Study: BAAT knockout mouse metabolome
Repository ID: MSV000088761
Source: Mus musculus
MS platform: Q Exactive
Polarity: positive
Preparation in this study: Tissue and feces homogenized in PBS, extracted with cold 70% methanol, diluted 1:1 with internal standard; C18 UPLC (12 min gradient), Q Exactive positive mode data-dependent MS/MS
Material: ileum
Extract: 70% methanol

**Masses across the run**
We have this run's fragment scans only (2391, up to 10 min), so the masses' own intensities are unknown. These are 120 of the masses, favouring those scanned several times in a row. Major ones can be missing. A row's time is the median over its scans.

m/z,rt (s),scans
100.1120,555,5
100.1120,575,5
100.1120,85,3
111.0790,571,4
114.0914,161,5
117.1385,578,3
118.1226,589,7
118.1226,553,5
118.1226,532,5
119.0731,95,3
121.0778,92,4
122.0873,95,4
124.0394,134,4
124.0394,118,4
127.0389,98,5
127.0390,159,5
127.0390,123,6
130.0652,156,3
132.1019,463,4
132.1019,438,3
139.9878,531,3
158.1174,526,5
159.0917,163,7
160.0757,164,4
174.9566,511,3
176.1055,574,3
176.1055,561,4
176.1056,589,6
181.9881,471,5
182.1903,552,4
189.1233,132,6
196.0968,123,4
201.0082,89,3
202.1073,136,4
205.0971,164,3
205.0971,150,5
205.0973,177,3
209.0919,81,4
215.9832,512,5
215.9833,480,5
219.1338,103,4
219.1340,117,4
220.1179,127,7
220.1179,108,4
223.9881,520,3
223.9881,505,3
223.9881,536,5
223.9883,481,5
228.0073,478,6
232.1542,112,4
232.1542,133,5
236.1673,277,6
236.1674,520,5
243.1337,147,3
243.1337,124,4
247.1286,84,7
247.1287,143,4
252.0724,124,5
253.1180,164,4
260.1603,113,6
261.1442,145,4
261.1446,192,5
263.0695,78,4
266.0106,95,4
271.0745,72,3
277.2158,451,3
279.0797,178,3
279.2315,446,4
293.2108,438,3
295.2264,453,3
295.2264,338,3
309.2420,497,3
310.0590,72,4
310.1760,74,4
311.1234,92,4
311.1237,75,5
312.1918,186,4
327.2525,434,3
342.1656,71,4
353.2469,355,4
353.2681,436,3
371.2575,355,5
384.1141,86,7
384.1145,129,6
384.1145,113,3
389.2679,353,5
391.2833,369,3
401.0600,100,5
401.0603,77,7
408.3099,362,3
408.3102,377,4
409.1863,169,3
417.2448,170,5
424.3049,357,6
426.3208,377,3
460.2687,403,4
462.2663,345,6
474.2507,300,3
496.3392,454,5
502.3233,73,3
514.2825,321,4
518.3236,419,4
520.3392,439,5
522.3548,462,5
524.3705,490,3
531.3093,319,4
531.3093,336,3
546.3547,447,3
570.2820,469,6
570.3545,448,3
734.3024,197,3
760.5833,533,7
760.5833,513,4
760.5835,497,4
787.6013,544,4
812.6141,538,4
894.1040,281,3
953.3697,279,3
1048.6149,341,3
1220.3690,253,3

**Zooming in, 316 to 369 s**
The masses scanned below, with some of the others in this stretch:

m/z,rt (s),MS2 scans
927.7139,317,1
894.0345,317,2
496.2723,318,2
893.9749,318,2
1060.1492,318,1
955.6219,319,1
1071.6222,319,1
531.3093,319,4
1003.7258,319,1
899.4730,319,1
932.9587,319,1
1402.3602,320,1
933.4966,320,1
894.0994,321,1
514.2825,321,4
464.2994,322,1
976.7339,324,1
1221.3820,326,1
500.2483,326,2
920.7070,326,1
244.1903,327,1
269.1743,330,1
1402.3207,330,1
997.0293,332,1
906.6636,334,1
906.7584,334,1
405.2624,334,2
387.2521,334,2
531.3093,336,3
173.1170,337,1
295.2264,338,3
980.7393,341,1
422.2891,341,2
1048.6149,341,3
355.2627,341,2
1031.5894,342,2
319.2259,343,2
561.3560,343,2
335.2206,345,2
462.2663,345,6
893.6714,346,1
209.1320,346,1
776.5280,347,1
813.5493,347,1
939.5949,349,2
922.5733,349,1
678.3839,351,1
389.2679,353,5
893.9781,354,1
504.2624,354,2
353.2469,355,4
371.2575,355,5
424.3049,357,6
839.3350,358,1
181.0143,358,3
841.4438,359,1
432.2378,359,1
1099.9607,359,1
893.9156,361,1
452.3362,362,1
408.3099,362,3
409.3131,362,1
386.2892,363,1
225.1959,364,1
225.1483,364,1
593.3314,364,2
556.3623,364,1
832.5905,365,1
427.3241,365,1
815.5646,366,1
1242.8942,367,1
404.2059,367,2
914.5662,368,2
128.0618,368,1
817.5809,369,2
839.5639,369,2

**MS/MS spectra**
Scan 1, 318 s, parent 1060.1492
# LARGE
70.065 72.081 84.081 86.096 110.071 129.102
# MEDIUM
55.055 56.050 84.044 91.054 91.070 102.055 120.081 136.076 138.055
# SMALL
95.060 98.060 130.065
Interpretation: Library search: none. Formula: undetermined. Fragments with one fitting formula: 138.055 C7H8NO2+, 136.076 C8H10NO+, 130.065 C9H8N+, 129.102 C6H13N2O+, 120.081 C8H10N+, 110.071 C5H8N3+, 102.055 C4H8NO2+, 98.060 C5H8NO+, 95.060 C5H7N2+, 91.054 C7H7+, 86.096 C5H12N+, 84.081 C5H10N+, 84.044 C4H6NO+, 72.081 C4H10N+, 70.065 C4H8N+, 56.050 C3H6N+, 55.055 C4H7+.

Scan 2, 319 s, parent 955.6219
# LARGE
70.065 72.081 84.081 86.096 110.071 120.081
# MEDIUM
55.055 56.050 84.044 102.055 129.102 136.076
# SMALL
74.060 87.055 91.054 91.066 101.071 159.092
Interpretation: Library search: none. Formula: undetermined. Fragments with one fitting formula: 159.092 C10H11N2+, 136.076 C8H10NO+, 129.102 C6H13N2O+, 120.081 C8H10N+, 110.071 C5H8N3+, 102.055 C4H8NO2+, 101.071 C4H9N2O+, 91.054 C7H7+, 87.055 C3H7N2O+, 86.096 C5H12N+, 84.081 C5H10N+, 84.044 C4H6NO+, 74.060 C3H8NO+, 72.081 C4H10N+, 70.065 C4H8N+, 56.050 C3H6N+, 55.055 C4H7+.

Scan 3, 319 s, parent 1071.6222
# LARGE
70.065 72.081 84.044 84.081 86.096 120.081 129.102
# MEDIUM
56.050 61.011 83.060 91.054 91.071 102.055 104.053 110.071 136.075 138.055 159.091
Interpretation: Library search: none. Formula: undetermined. Fragments with one fitting formula: 159.091 C10H11N2+, 136.075 C8H10NO+, 129.102 C6H13N2O+, 120.081 C8H10N+, 110.071 C5H8N3+, 102.055 C4H8NO2+, 91.054 C7H7+, 86.096 C5H12N+, 84.081 C5H10N+, 84.044 C4H6NO+, 83.060 C4H7N2+, 72.081 C4H10N+, 70.065 C4H8N+, 56.050 C3H6N+.

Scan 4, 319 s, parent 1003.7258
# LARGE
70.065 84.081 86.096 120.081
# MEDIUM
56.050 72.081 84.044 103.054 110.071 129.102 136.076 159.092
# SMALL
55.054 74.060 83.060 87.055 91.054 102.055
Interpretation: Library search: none. Formula: undetermined. Fragments with one fitting formula: 159.092 C10H11N2+, 136.076 C8H10NO+, 129.102 C6H13N2O+, 120.081 C8H10N+, 110.071 C5H8N3+, 103.054 C8H7+, 102.055 C4H8NO2+, 91.054 C7H7+, 87.055 C3H7N2O+, 86.096 C5H12N+, 84.081 C5H10N+, 84.044 C4H6NO+, 83.060 C4H7N2+, 74.060 C3H8NO+, 72.081 C4H10N+, 70.065 C4H8N+, 56.050 C3H6N+, 55.054 C4H7+.

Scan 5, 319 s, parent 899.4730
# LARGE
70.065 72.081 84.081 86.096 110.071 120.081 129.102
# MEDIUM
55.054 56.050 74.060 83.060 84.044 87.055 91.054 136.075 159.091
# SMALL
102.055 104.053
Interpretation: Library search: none. Formula: undetermined. Fragments with one fitting formula: 159.091 C10H11N2+, 136.075 C8H10NO+, 129.102 C6H13N2O+, 120.081 C8H10N+, 110.071 C5H8N3+, 102.055 C4H8NO2+, 91.054 C7H7+, 87.055 C3H7N2O+, 86.096 C5H12N+, 84.081 C5H10N+, 84.044 C4H6NO+, 83.060 C4H7N2+, 74.060 C3H8NO+, 72.081 C4H10N+, 70.065 C4H8N+, 56.050 C3H6N+, 55.054 C4H7+.

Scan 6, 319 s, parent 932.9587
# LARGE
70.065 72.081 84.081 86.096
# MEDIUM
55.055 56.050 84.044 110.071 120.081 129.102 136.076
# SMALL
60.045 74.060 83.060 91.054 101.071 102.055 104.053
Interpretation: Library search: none. Formula: undetermined. Fragments with one fitting formula: 136.076 C8H10NO+, 129.102 C6H13N2O+, 120.081 C8H10N+, 110.071 C5H8N3+, 102.055 C4H8NO2+, 101.071 C4H9N2O+, 91.054 C7H7+, 86.096 C5H12N+, 84.081 C5H10N+, 84.044 C4H6NO+, 74.060 C3H8NO+, 72.081 C4H10N+, 70.065 C4H8N+, 60.045 C2H6NO+, 56.050 C3H6N+, 55.055 C4H7+.

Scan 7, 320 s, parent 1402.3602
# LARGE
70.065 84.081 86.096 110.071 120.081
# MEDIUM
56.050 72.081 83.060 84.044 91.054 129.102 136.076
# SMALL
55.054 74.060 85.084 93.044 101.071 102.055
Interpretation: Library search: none. Formula: undetermined. Fragments with one fitting formula: 136.076 C8H10NO+, 129.102 C6H13N2O+, 120.081 C8H10N+, 110.071 C5H8N3+, 101.071 C4H9N2O+, 93.044 C5H5N2+, 91.054 C7H7+, 86.096 C5H12N+, 84.081 C5H10N+, 84.044 C4H6NO+, 83.060 C4H7N2+, 74.060 C3H8NO+, 72.081 C4H10N+, 70.065 C4H8N+, 56.050 C3H6N+, 55.054 C4H7+.

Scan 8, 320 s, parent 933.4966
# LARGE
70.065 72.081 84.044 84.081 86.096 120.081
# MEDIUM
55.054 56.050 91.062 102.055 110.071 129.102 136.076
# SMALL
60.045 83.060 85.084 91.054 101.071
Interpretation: Best ion formula, uncertain: C50H65N10O8+.
Peaks: 55.054 = C4H7+; 56.050 = C3H6N+; 60.045 = C2H6NO+; 70.065 = C4H8N+; 72.081 = C4H10N+; 83.060 = C4H7N2+; 84.044 = C4H6NO+; 84.081 = C5H10N+; 86.096 = C5H12N+; 91.054 = C7H7+; 101.071 = C4H9N2O+; 102.055 = C4H8NO2+; 110.071 = C5H8N3+; 120.081 = C8H10N+; 129.102 = C6H13N2O+; 136.076 = C8H10NO+

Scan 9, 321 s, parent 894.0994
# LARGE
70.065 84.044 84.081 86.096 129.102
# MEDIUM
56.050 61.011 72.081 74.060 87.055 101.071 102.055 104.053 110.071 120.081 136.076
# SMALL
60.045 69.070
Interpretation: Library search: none. Formula: undetermined. Fragments with one fitting formula: 136.076 C8H10NO+, 129.102 C6H13N2O+, 120.081 C8H10N+, 110.071 C5H8N3+, 102.055 C4H8NO2+, 101.071 C4H9N2O+, 87.055 C3H7N2O+, 86.096 C5H12N+, 84.081 C5H10N+, 84.044 C4H6NO+, 74.060 C3H8NO+, 72.081 C4H10N+, 70.065 C4H8N+, 69.070 C5H9+, 60.045 C2H6NO+, 56.050 C3H6N+.

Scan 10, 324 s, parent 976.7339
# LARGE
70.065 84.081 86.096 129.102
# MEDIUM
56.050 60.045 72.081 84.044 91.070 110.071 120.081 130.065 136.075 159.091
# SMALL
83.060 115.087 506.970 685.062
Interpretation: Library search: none. Formula: undetermined. Fragments with one fitting formula: 159.091 C10H11N2+, 136.075 C8H10NO+, 130.065 C9H8N+, 129.102 C6H13N2O+, 120.081 C8H10N+, 115.087 C5H11N2O+, 110.071 C5H8N3+, 86.096 C5H12N+, 84.081 C5H10N+, 84.044 C4H6NO+, 83.060 C4H7N2+, 72.081 C4H10N+, 70.065 C4H8N+, 60.045 C2H6NO+, 56.050 C3H6N+.

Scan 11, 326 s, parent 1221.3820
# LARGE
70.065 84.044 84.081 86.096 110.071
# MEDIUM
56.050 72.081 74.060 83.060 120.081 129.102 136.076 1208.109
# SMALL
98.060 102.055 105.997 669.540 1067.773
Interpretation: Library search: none. Formula: undetermined. Fragments with one fitting formula: 136.076 C8H10NO+, 129.102 C6H13N2O+, 120.081 C8H10N+, 110.071 C5H8N3+, 102.055 C4H8NO2+, 98.060 C5H8NO+, 86.096 C5H12N+, 84.081 C5H10N+, 84.044 C4H6NO+, 83.060 C4H7N2+, 74.060 C3H8NO+, 72.081 C4H10N+, 70.065 C4H8N+, 56.050 C3H6N+.

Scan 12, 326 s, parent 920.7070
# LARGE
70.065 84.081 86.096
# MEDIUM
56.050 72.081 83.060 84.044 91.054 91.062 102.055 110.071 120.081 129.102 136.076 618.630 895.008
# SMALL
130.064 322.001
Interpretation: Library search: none. Formula: undetermined. Fragments with one fitting formula: 136.076 C8H10NO+, 129.102 C6H13N2O+, 120.081 C8H10N+, 110.071 C5H8N3+, 102.055 C4H8NO2+, 91.054 C7H7+, 86.096 C5H12N+, 84.081 C5H10N+, 84.044 C4H6NO+, 83.060 C4H7N2+, 72.081 C4H10N+, 70.065 C4H8N+, 56.050 C3H6N+.

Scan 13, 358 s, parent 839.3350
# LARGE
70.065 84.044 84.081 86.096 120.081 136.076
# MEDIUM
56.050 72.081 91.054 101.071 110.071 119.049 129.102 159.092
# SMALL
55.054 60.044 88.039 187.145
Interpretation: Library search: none. Formula: undetermined. Fragments with one fitting formula: 159.092 C10H11N2+, 136.076 C8H10NO+, 129.102 C6H13N2O+, 120.081 C8H10N+, 110.071 C5H8N3+, 101.071 C4H9N2O+, 91.054 C7H7+, 88.039 C3H6NO2+, 86.096 C5H12N+, 84.081 C5H10N+, 84.044 C4H6NO+, 72.081 C4H10N+, 70.065 C4H8N+, 60.044 C2H6NO+, 56.050 C3H6N+, 55.054 C4H7+.

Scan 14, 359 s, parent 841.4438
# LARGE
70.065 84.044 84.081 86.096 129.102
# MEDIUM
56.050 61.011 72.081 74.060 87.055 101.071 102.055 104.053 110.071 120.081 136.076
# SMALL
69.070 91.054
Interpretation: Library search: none. Formula: undetermined. Fragments with one fitting formula: 136.076 C8H10NO+, 129.102 C6H13N2O+, 120.081 C8H10N+, 110.071 C5H8N3+, 102.055 C4H8NO2+, 101.071 C4H9N2O+, 91.054 C7H7+, 87.055 C3H7N2O+, 86.096 C5H12N+, 84.081 C5H10N+, 84.044 C4H6NO+, 74.060 C3H8NO+, 72.081 C4H10N+, 70.065 C4H8N+, 69.070 C5H9+, 56.050 C3H6N+.

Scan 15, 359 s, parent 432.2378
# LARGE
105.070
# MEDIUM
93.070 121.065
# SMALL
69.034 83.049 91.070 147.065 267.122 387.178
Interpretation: Best ion formula, uncertain: C24H34NO6+.
Peaks: 69.034 = C4H5O+; 93.070 = C7H9+; 105.070 = C8H9+; 121.065 = C8H9O+; 147.065 = C6H11O4+; 387.178 = C22H27O6+

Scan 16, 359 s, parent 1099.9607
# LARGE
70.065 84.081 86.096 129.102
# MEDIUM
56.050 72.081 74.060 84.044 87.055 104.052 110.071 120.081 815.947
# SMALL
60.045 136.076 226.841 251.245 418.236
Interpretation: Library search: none. Formula: undetermined. Fragments with one fitting formula: 136.076 C8H10NO+, 129.102 C6H13N2O+, 120.081 C8H10N+, 110.071 C5H8N3+, 87.055 C3H7N2O+, 86.096 C5H12N+, 84.081 C5H10N+, 84.044 C4H6NO+, 74.060 C3H8NO+, 72.081 C4H10N+, 70.065 C4H8N+, 60.045 C2H6NO+, 56.050 C3H6N+.

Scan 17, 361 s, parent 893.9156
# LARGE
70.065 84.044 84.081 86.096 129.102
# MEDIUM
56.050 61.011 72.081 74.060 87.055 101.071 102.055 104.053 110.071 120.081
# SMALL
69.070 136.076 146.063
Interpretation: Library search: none. Formula: undetermined. Fragments with one fitting formula: 136.076 C8H10NO+, 129.102 C6H13N2O+, 120.081 C8H10N+, 110.071 C5H8N3+, 102.055 C4H8NO2+, 101.071 C4H9N2O+, 87.055 C3H7N2O+, 86.096 C5H12N+, 84.081 C5H10N+, 84.044 C4H6NO+, 74.060 C3H8NO+, 72.081 C4H10N+, 70.065 C4H8N+, 69.070 C5H9+, 56.050 C3H6N+.

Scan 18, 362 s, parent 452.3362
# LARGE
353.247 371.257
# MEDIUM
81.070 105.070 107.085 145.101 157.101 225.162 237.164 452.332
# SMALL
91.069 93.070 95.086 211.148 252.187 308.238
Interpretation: Best ion formula, uncertain: C26H46NO5+. Class: Steroids and steroid derivatives.
Peaks: 81.070 = C6H9+; 93.070 = C7H9+; 95.086 = C7H11+; 105.070 = C8H9+; 107.085 = C8H11+; 145.101 = C11H13+; 157.101 = C12H13+; 211.148 = C16H19+; 237.164 = C18H21+; 353.247 = C24H33O2+; 371.257 = C24H35O3+; 452.332 = C26H46NO5+ precursor

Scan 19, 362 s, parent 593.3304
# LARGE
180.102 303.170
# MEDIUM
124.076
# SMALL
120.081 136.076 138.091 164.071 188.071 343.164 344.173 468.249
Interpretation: [M+H]+ of C33H44N4O6, probably Urobilinogen, CCC1=C(C)C(Cc2[nH]c(Cc3[nH]c(CC4NC(=O)C(C)=C4CC)c(C)c3CCC(=O)O)c(CCC(=O)O)c2C)NC1=O. Class: Tetrapyrroles and derivatives.
Ranked candidates for C33H44N4O6 [M+H]+: Urobilinogen, CCC1=C(C)C(Cc2[nH]c(Cc3[nH]c(CC4NC(=O)C(C)=C4CC)c(C)c3CCC(=O)O)c(CCC(=O)O)c2C)NC1=O (0.71); CCC1=C(C)C(Cc2[nH]c(Cc3[nH]c(CC4NC(=O)C(CC)=C4C)c(C)c3CCC(=O)O)c(CCC(=O)O)c2C)NC1=O (0.06); other (0.23)
Peaks: 124.076 = C7H10NO+; 138.091 = C8H12NO+; 180.102 = C10H14NO2+; 188.071 = C11H10NO2+; 303.170 = C17H23N2O3+; 343.164 = C19H23N2O4+; 468.249 = C26H34N3O5+

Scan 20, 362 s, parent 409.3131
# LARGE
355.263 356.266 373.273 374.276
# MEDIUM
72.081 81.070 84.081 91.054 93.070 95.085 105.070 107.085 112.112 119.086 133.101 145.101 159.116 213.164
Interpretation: Ion formula C24H42NO4+; adduct and structure open. What was isolated is the M+1 isotope of that ion.

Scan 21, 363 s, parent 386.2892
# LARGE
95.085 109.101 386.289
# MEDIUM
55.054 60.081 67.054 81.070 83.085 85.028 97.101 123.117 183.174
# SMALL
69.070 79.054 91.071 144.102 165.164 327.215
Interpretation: Ion formula C21H40NO5+; adduct and structure open. Class: Fatty Acyls.
Peaks: 55.054 = C4H7+; 60.081 = C3H10N+; 67.054 = C5H7+; 69.070 = C5H9+; 81.070 = C6H9+; 83.085 = C6H11+; 85.028 = C4H5O2+; 95.085 = C7H11+; 97.101 = C7H13+; 109.101 = C8H13+; 123.117 = C9H15+; 144.102 = C7H14NO2+; 165.164 = C12H21+; 183.174 = C12H23O+; 386.289 = C21H40NO5+ precursor

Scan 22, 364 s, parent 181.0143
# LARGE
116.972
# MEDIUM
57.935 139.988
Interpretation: Reads as inorganic or metal-containing ion.

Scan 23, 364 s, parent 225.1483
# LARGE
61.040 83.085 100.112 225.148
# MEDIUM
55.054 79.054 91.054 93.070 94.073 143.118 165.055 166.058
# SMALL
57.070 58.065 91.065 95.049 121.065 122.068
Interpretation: Best ion formula, uncertain: C13H21O3+. This scan alone may not settle the call.

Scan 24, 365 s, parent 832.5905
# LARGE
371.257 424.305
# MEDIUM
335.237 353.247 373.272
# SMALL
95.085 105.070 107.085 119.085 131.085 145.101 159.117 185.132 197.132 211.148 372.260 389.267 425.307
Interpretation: Best ion formula, uncertain: C48H82NO10+.
Peaks: 95.085 = C7H11+; 105.070 = C8H9+; 107.085 = C8H11+; 119.085 = C9H11+; 131.085 = C10H11+; 145.101 = C11H13+; 159.117 = C12H15+; 185.132 = C14H17+; 197.132 = C15H17+; 211.148 = C16H19+; 335.237 = C24H31O+; 353.247 = C24H33O2+; 371.257 = C24H35O3+; 373.272 = C24H37O3+; 389.267 = C24H37O4+; 424.305 = C24H42NO5+

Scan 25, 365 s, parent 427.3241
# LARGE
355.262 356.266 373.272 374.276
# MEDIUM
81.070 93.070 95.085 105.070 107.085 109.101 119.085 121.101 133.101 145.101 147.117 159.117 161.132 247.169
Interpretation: Ion formula C24H44NO5+; adduct and structure open. Class: Steroids and steroid derivatives. What was isolated is the M+1 isotope of that ion.

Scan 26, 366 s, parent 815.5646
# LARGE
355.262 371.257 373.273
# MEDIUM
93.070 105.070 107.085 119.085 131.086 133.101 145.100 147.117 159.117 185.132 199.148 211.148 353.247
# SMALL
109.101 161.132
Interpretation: Best ion formula, uncertain: C48H79O10+. Another ion of the same compound would help confirm this.
Peaks: 93.070 = C7H9+; 105.070 = C8H9+; 107.085 = C8H11+; 109.101 = C8H13+; 119.085 = C9H11+; 131.086 = C10H11+; 133.101 = C10H13+; 145.100 = C11H13+; 147.117 = C11H15+; 159.117 = C12H15+; 161.132 = C12H17+; 185.132 = C14H17+; 199.148 = C15H19+; 211.148 = C16H19+; 353.247 = C24H33O2+; 355.262 = C24H35O2+; 371.257 = C24H35O3+; 373.273 = C24H37O3+

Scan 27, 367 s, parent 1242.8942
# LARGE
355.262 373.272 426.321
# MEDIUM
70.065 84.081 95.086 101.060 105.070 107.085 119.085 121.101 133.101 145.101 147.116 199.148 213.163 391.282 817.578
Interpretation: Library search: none. Formula: undetermined. Fragments with one fitting formula: 147.116 C11H15+, 145.101 C11H13+, 133.101 C10H13+, 121.101 C9H13+, 119.085 C9H11+, 107.085 C8H11+, 105.070 C8H9+, 101.060 C5H9O2+, 95.086 C7H11+, 84.081 C5H10N+, 70.065 C4H8N+.

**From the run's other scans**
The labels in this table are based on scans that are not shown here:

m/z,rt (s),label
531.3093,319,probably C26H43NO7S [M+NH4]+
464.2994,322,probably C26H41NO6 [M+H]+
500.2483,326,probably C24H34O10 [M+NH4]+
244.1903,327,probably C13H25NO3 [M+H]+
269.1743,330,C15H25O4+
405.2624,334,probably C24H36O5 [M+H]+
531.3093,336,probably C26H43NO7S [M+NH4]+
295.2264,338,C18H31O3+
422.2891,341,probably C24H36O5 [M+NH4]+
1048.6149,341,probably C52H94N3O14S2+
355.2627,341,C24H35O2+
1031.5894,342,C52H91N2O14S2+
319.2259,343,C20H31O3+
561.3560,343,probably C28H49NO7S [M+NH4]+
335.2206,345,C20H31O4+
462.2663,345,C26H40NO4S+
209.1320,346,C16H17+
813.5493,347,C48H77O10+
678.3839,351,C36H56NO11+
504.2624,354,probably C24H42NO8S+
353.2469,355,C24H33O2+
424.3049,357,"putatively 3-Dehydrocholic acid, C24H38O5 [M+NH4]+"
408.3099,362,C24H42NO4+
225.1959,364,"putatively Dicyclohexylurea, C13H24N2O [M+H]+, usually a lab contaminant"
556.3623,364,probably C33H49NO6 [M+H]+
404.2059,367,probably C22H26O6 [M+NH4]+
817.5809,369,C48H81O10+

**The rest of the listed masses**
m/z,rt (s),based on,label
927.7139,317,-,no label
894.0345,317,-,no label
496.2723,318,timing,probably [M+H-H2O]+ of the molecule that gives 531.3093 (C26H43NO7S)
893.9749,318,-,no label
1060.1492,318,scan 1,no label
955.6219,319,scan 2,no label
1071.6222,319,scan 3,no label
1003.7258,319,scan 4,no label
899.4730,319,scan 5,no label
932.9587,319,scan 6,no label
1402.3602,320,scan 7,no label
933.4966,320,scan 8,tentatively C50H65N10O8+
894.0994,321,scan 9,no label
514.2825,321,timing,probably [M+H]+ of the molecule that gives 531.3093 (C26H43NO7S)
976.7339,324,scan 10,no label
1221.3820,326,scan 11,no label
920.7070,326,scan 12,no label
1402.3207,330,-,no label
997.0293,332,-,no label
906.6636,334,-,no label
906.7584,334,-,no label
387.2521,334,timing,probably [M+H-H2O]+ of the molecule that gives 405.2624 (C24H36O5)
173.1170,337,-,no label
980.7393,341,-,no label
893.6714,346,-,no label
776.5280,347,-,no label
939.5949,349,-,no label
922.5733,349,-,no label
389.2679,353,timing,probably [M+H-H2O]+ of the molecule that gives 424.3049 (putatively 3-Dehydrocholic acid)
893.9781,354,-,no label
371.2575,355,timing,probably [M+H-2H2O]+ of the molecule that gives 424.3049 (putatively 3-Dehydrocholic acid)
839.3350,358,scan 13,no label
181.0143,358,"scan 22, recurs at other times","probably an inorganic or metal-containing ion (perhaps background, or a peak's tail)"
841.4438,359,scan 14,no label
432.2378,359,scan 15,tentatively C24H34NO6+
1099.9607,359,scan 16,no label
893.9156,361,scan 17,no label
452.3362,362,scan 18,tentatively C26H46NO5+
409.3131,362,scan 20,perhaps an isotope peak of C24H42NO4+
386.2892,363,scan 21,C21H40NO5+
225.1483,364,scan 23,tentatively C13H21O3+
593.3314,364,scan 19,"likely Urobilinogen, C33H44N4O6 [M+H]+"
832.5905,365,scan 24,tentatively C48H82NO10+
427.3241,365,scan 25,perhaps an isotope peak of C24H44NO5+
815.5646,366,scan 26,tentatively C48H79O10+
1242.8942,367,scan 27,no label
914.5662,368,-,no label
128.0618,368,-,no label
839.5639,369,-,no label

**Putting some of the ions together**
- At 319 s, 3 masses probably come from one molecule, C26H43NO7S: 531.3093 [M+NH4]+, 514.2825 [M+H]+ and 496.2723 [M+H-H2O]+.
- At 334 s, 2 masses probably come from one molecule, C24H36O5: 405.2624 [M+H]+ and 387.2521 [M+H-H2O]+.
- At 357 s, 3 masses probably come from one molecule, putatively 3-Dehydrocholic acid (C24H38O5): 424.3049 [M+NH4]+, 389.2679 [M+H-H2O]+ and 371.2575 [M+H-2H2O]+.